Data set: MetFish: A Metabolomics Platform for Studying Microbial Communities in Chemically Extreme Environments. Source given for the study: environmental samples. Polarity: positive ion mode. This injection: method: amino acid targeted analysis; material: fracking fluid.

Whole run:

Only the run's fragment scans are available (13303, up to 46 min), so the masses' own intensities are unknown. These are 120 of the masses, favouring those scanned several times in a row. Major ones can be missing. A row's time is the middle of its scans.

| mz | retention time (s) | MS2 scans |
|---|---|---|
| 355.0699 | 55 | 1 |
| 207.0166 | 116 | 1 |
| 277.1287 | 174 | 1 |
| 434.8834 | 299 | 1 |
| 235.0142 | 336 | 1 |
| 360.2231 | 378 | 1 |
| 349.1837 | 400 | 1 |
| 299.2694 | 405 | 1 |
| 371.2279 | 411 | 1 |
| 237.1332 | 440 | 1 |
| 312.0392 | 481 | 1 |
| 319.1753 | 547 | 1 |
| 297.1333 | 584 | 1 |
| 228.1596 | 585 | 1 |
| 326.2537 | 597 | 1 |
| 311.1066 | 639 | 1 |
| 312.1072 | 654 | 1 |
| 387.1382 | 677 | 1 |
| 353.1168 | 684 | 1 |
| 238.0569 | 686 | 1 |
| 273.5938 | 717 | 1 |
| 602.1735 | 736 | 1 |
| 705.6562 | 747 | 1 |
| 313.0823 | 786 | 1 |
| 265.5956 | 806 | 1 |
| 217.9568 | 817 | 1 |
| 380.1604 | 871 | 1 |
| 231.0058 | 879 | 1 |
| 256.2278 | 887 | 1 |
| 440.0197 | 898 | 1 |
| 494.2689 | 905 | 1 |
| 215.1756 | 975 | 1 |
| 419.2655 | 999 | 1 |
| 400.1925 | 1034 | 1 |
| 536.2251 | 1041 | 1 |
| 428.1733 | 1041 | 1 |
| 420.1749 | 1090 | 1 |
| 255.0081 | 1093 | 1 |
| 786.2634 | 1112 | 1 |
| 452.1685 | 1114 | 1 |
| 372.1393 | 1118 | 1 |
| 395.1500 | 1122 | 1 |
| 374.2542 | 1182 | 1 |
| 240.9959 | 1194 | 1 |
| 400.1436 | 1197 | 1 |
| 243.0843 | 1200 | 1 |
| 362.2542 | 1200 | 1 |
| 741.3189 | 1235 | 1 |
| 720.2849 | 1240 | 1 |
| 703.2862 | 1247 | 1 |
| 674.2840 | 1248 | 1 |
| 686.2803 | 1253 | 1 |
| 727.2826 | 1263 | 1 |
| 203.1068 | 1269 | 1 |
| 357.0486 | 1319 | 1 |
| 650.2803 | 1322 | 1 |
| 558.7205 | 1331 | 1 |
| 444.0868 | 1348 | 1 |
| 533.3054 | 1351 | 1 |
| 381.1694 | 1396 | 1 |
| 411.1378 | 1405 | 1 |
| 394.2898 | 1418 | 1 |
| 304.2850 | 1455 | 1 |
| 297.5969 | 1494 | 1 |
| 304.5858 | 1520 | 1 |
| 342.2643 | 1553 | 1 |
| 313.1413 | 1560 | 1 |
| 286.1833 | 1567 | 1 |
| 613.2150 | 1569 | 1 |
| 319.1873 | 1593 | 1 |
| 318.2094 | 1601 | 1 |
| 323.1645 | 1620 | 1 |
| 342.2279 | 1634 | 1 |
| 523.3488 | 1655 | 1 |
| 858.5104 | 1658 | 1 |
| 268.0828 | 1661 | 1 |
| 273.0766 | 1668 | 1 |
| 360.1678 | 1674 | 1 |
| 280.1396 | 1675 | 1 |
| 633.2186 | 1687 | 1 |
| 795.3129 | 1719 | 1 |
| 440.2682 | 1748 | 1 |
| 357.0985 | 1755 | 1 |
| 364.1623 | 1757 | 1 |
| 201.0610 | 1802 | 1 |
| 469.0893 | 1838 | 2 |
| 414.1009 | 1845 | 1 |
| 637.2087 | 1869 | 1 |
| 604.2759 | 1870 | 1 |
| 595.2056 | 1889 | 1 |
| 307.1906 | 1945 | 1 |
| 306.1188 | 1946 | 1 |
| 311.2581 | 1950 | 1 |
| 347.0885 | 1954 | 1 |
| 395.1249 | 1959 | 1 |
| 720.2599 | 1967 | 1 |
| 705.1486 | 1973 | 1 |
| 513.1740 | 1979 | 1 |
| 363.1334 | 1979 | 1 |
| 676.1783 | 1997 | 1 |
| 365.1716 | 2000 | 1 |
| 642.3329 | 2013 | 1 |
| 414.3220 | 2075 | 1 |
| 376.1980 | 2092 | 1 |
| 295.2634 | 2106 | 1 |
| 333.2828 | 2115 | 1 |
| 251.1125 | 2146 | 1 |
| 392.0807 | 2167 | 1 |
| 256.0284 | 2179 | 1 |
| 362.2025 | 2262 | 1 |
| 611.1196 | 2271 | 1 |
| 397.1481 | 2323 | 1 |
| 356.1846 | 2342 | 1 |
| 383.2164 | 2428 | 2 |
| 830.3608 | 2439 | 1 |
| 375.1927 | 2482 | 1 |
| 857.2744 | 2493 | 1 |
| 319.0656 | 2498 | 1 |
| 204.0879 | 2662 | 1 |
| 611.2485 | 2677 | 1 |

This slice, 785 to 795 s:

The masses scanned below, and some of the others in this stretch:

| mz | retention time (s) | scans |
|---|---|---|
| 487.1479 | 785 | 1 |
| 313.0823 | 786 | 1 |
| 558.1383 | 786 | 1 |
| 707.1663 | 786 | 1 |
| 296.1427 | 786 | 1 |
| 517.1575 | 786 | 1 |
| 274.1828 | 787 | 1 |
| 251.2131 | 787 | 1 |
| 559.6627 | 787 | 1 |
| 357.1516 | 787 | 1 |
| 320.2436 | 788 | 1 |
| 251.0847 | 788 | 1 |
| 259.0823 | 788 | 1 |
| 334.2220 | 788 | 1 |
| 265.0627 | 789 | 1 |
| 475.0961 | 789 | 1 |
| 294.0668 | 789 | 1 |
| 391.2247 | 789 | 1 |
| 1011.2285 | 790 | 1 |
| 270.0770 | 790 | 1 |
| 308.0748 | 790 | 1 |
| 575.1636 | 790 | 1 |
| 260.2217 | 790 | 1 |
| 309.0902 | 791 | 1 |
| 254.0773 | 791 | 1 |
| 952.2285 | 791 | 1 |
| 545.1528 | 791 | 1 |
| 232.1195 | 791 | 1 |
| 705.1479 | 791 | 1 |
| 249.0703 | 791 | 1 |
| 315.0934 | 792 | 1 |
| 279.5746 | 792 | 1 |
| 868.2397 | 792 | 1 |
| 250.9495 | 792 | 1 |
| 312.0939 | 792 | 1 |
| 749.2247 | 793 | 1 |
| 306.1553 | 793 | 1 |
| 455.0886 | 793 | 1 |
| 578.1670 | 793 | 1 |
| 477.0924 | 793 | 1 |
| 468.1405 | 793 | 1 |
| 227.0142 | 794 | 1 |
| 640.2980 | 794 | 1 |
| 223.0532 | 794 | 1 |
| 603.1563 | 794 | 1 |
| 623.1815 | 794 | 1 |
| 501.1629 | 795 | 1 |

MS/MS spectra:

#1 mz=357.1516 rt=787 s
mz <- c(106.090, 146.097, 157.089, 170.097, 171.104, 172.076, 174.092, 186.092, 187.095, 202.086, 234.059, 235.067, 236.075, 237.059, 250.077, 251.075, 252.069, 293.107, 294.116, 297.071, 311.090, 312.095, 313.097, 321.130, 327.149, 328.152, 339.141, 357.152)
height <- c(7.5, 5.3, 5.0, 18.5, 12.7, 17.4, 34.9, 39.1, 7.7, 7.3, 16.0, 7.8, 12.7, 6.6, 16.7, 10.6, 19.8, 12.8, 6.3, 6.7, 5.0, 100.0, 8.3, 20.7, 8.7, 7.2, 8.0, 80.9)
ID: Losses from the precursor: C2H7N to 312.095. By mass alone: 146.097 C10H12N+.

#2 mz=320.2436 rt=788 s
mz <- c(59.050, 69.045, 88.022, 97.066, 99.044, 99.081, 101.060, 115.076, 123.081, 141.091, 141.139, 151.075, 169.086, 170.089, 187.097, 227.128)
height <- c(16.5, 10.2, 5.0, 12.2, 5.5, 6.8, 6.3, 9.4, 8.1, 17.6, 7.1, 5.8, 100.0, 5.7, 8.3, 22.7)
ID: Best ion formula, uncertain: C16H34NO5+. Confidence 0.81.
Peak assignments:
- 59.050 = C3H7O+
- 97.066 = C6H9O+
- 99.044 = C5H7O2+
- 99.081 = C6H11O+
- 101.060 = C5H9O2+
- 115.076 = C6H11O2+
- 123.081 = C8H11O+
- 141.091 = C8H13O2+
- 151.075 = C9H11O2+
- 169.086 = C9H13O3+

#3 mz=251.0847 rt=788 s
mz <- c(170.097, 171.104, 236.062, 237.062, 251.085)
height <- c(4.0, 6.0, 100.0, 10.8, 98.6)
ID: Likely Dansylamide, CN(C)c1cccc2c(S(N)(=O)=O)cccc12 (C12H14N2O2S, [M+H]+). Confidence 0.78. Likely class: Naphthalenes.
Peak assignments:
- 236.062 = C11H12N2O2S+•
- 251.085 = C12H15N2O2S+ (precursor)
Possible structures for C12H14N2O2S [M+H]+ (probability):
- 0.78 Dansylamide, CN(C)c1cccc2c(S(N)(=O)=O)cccc12
- 0.22 other

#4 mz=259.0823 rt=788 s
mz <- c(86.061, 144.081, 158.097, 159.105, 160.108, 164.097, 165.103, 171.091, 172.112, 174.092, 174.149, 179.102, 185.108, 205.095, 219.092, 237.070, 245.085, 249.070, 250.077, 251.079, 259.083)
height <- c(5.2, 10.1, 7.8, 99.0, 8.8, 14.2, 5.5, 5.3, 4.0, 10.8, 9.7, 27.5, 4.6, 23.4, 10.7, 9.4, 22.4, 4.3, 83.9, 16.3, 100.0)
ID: By mass alone: 86.061 C4H8NO+.

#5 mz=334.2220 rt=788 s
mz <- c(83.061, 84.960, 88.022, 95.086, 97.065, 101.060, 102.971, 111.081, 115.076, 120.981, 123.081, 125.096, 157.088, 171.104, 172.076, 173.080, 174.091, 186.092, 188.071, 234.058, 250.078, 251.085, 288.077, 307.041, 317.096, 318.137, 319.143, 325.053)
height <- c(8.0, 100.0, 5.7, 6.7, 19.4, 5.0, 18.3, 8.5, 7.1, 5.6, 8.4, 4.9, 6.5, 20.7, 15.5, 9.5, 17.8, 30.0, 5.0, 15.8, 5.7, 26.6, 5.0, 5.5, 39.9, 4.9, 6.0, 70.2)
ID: By mass alone: 123.081 C8H11O+, 111.081 C7H11O+, 101.060 C5H9O2+, 97.065 C6H9O+, 95.086 C7H11+, 83.061 C4H7N2+.

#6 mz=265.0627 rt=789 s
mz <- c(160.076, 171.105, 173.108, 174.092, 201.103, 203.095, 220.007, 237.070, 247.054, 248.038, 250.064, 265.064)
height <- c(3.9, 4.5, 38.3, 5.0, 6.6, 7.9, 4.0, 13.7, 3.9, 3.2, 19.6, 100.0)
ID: Losses from the precursor: H2O to 247.054, CO to 237.070, C2H7N to 220.007. By mass alone: 173.108 C11H13N2+.

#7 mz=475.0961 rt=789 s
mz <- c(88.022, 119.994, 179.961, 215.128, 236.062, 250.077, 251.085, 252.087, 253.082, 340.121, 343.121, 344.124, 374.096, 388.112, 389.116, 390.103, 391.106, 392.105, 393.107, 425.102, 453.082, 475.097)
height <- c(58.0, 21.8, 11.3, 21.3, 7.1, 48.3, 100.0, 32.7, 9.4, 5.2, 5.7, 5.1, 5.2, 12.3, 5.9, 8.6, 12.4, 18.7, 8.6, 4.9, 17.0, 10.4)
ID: Best ion formula, uncertain: C25H19N2O6S+.

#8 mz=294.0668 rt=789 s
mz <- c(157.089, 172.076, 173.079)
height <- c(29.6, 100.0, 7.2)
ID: No annotation.

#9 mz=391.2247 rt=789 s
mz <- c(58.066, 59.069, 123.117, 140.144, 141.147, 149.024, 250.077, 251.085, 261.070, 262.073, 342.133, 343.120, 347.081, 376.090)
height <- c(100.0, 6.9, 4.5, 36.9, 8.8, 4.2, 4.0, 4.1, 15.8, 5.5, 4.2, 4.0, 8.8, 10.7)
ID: By mass alone: 140.144 C9H18N+, 58.066 C3H8N+.

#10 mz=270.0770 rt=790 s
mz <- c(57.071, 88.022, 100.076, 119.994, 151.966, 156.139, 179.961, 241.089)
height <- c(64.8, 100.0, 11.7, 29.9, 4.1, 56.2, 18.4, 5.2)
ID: The ion is C15H12NO4+. A better scan would help confirm this.

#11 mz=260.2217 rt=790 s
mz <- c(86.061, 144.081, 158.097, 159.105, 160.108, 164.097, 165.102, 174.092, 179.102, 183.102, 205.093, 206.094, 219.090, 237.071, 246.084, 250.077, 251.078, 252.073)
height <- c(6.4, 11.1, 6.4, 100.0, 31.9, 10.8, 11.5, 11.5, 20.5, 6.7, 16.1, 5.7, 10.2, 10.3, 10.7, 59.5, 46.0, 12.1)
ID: By mass alone: 86.061 C4H8NO+.

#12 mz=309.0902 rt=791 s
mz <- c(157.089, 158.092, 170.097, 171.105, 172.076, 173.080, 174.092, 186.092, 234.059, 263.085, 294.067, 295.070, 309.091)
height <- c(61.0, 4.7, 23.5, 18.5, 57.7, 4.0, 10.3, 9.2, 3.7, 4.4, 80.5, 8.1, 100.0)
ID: Tentatively CN(C)c1cccc2c(S(=O)(=O)NCC(=O)O)cccc12 (C14H16N2O4S, [M+H]+). Confidence 0.59. Likely class: Naphthalenes.
Peak assignments:
- 157.089 = C11H11N+•
- 172.076 = C11H10NO+
- 186.092 = C12H12NO+
- 234.059 = C12H12NO2S+ (loss of C2H5NO2)
- 294.067 = C13H14N2O4S+•
- 309.091 = C14H17N2O4S+ (precursor)
Possible structures for C14H16N2O4S [M+H]+ (probability):
- 0.59 CN(C)c1cccc2c(S(=O)(=O)NCC(=O)O)cccc12
- 0.41 other

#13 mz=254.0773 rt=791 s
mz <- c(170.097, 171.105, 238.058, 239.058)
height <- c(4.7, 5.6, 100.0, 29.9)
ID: Tentative formulas, best first: C13H17ClNS+ 0.36.

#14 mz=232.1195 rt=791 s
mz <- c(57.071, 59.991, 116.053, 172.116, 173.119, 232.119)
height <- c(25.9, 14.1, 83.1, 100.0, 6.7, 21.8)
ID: Best ion formula, uncertain: C11H22NS2+. Confidence 0.64.
Peak assignments:
- 57.071 = C4H9+
- 59.991 = CH2NS+
- 116.053 = C5H10NS+
- 172.116 = C9H18NS+ (loss of C2H4S)
- 232.119 = C11H22NS2+ (precursor)
Possible structures for C11H21NS2 [M+H]+ (probability):
- 0.21 ethenyl N,N-dibutylcarbamodithioate, C=CSC(=S)N(CCCC)CCCC
- 0.79 other

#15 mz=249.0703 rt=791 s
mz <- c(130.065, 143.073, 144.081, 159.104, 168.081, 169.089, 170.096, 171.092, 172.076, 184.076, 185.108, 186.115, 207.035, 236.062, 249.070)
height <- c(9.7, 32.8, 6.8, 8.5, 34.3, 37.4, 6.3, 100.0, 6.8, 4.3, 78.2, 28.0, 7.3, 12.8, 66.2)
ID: Best ion formula, uncertain: C12H13N2O2S+. Confidence 0.56.
Peak assignments:
- 130.065 = C9H8N+
- 143.073 = C10H9N+•
- 144.081 = C10H10N+
- 168.081 = C12H10N+ (loss of H3NO2S)
- 169.089 = C12H11N+•
- 172.076 = C11H10NO+ (loss of CH3NOS)
- 184.076 = C12H10NO+ (loss of H3NOS)
- 185.108 = C12H13N2+ (loss of O2S)
- 236.062 = C11H12N2O2S+•
- 249.070 = C12H13N2O2S+ (precursor)

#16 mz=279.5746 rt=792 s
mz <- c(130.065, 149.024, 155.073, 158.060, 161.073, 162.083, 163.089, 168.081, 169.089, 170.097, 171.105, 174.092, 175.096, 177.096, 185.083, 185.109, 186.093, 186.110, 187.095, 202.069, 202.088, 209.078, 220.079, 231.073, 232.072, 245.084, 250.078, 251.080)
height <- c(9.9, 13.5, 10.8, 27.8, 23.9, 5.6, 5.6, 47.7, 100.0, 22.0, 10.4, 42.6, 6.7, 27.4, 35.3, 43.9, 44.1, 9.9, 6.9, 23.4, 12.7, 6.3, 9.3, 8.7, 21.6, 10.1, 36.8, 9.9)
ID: No confident match or formula.

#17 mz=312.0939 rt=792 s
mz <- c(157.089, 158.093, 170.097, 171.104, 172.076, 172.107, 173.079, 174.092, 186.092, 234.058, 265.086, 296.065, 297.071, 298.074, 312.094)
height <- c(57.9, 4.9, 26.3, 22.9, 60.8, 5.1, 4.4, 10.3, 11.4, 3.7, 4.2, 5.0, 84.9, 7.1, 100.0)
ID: Tentative formulas, best first: C14H19ClN3OS+ 0.63. The first would be C14H18ClN3OS as [M+H]+. Under C14H19ClN3OS+: fragment formulas: 186.092 C12H12NO+, 172.076 C11H10NO+.

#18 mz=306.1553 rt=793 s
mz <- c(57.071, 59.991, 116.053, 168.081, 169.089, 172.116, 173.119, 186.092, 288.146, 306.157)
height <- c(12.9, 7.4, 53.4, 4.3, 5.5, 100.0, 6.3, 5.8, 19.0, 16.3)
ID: Losses from the precursor: H2O to 288.146. By mass alone: 57.071 C4H9+.

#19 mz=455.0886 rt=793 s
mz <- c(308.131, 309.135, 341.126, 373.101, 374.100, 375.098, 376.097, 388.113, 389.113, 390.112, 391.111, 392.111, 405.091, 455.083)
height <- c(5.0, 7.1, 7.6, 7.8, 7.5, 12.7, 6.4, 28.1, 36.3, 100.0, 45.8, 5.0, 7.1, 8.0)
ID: Tentative formulas, best first: C17H24KN2O8S+ 0.10.

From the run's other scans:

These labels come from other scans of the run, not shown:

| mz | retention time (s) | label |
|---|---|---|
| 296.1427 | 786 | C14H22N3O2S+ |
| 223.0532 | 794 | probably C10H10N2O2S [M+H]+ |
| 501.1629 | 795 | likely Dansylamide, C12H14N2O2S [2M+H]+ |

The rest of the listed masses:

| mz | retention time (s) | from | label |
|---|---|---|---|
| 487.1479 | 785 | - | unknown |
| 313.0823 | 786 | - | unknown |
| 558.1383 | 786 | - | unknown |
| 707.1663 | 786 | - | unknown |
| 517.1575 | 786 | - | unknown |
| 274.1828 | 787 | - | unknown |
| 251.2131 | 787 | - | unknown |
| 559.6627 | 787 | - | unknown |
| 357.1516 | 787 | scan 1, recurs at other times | unknown (perhaps background, or a peak's tail) |
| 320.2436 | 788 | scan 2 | tentatively C16H34NO5+ |
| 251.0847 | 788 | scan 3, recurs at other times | likely Dansylamide, C12H14N2O2S [M+H]+ (perhaps background, or a peak's tail) |
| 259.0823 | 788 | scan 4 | unknown |
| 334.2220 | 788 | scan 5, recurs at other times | unknown (perhaps background, or a peak's tail) |
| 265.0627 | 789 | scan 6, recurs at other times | unknown (perhaps background, or a peak's tail) |
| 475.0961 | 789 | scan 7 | tentatively C25H19N2O6S+ |
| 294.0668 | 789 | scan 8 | unknown |
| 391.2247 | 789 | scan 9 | unknown |
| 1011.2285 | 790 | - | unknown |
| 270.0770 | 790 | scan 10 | probably C15H12NO4+ |
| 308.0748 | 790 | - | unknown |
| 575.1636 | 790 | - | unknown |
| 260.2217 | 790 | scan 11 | unknown |
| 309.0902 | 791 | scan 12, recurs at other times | tentatively CN(C)c1cccc2c(S(=O)(=O)NCC(=O)O)cccc12, C14H16N2O4S [M+H]+ (perhaps background, or a peak's tail) |
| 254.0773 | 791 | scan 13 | unknown |
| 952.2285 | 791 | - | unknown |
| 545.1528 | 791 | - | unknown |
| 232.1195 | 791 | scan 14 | tentatively C11H22NS2+ |
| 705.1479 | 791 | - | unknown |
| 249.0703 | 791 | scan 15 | tentatively C12H13N2O2S+ |
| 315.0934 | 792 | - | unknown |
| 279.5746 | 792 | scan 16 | unknown |
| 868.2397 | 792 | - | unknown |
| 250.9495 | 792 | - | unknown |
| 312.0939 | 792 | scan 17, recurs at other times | unknown (perhaps background, or a peak's tail) |
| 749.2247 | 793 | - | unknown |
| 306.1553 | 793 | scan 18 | unknown |
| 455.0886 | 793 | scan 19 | unknown |
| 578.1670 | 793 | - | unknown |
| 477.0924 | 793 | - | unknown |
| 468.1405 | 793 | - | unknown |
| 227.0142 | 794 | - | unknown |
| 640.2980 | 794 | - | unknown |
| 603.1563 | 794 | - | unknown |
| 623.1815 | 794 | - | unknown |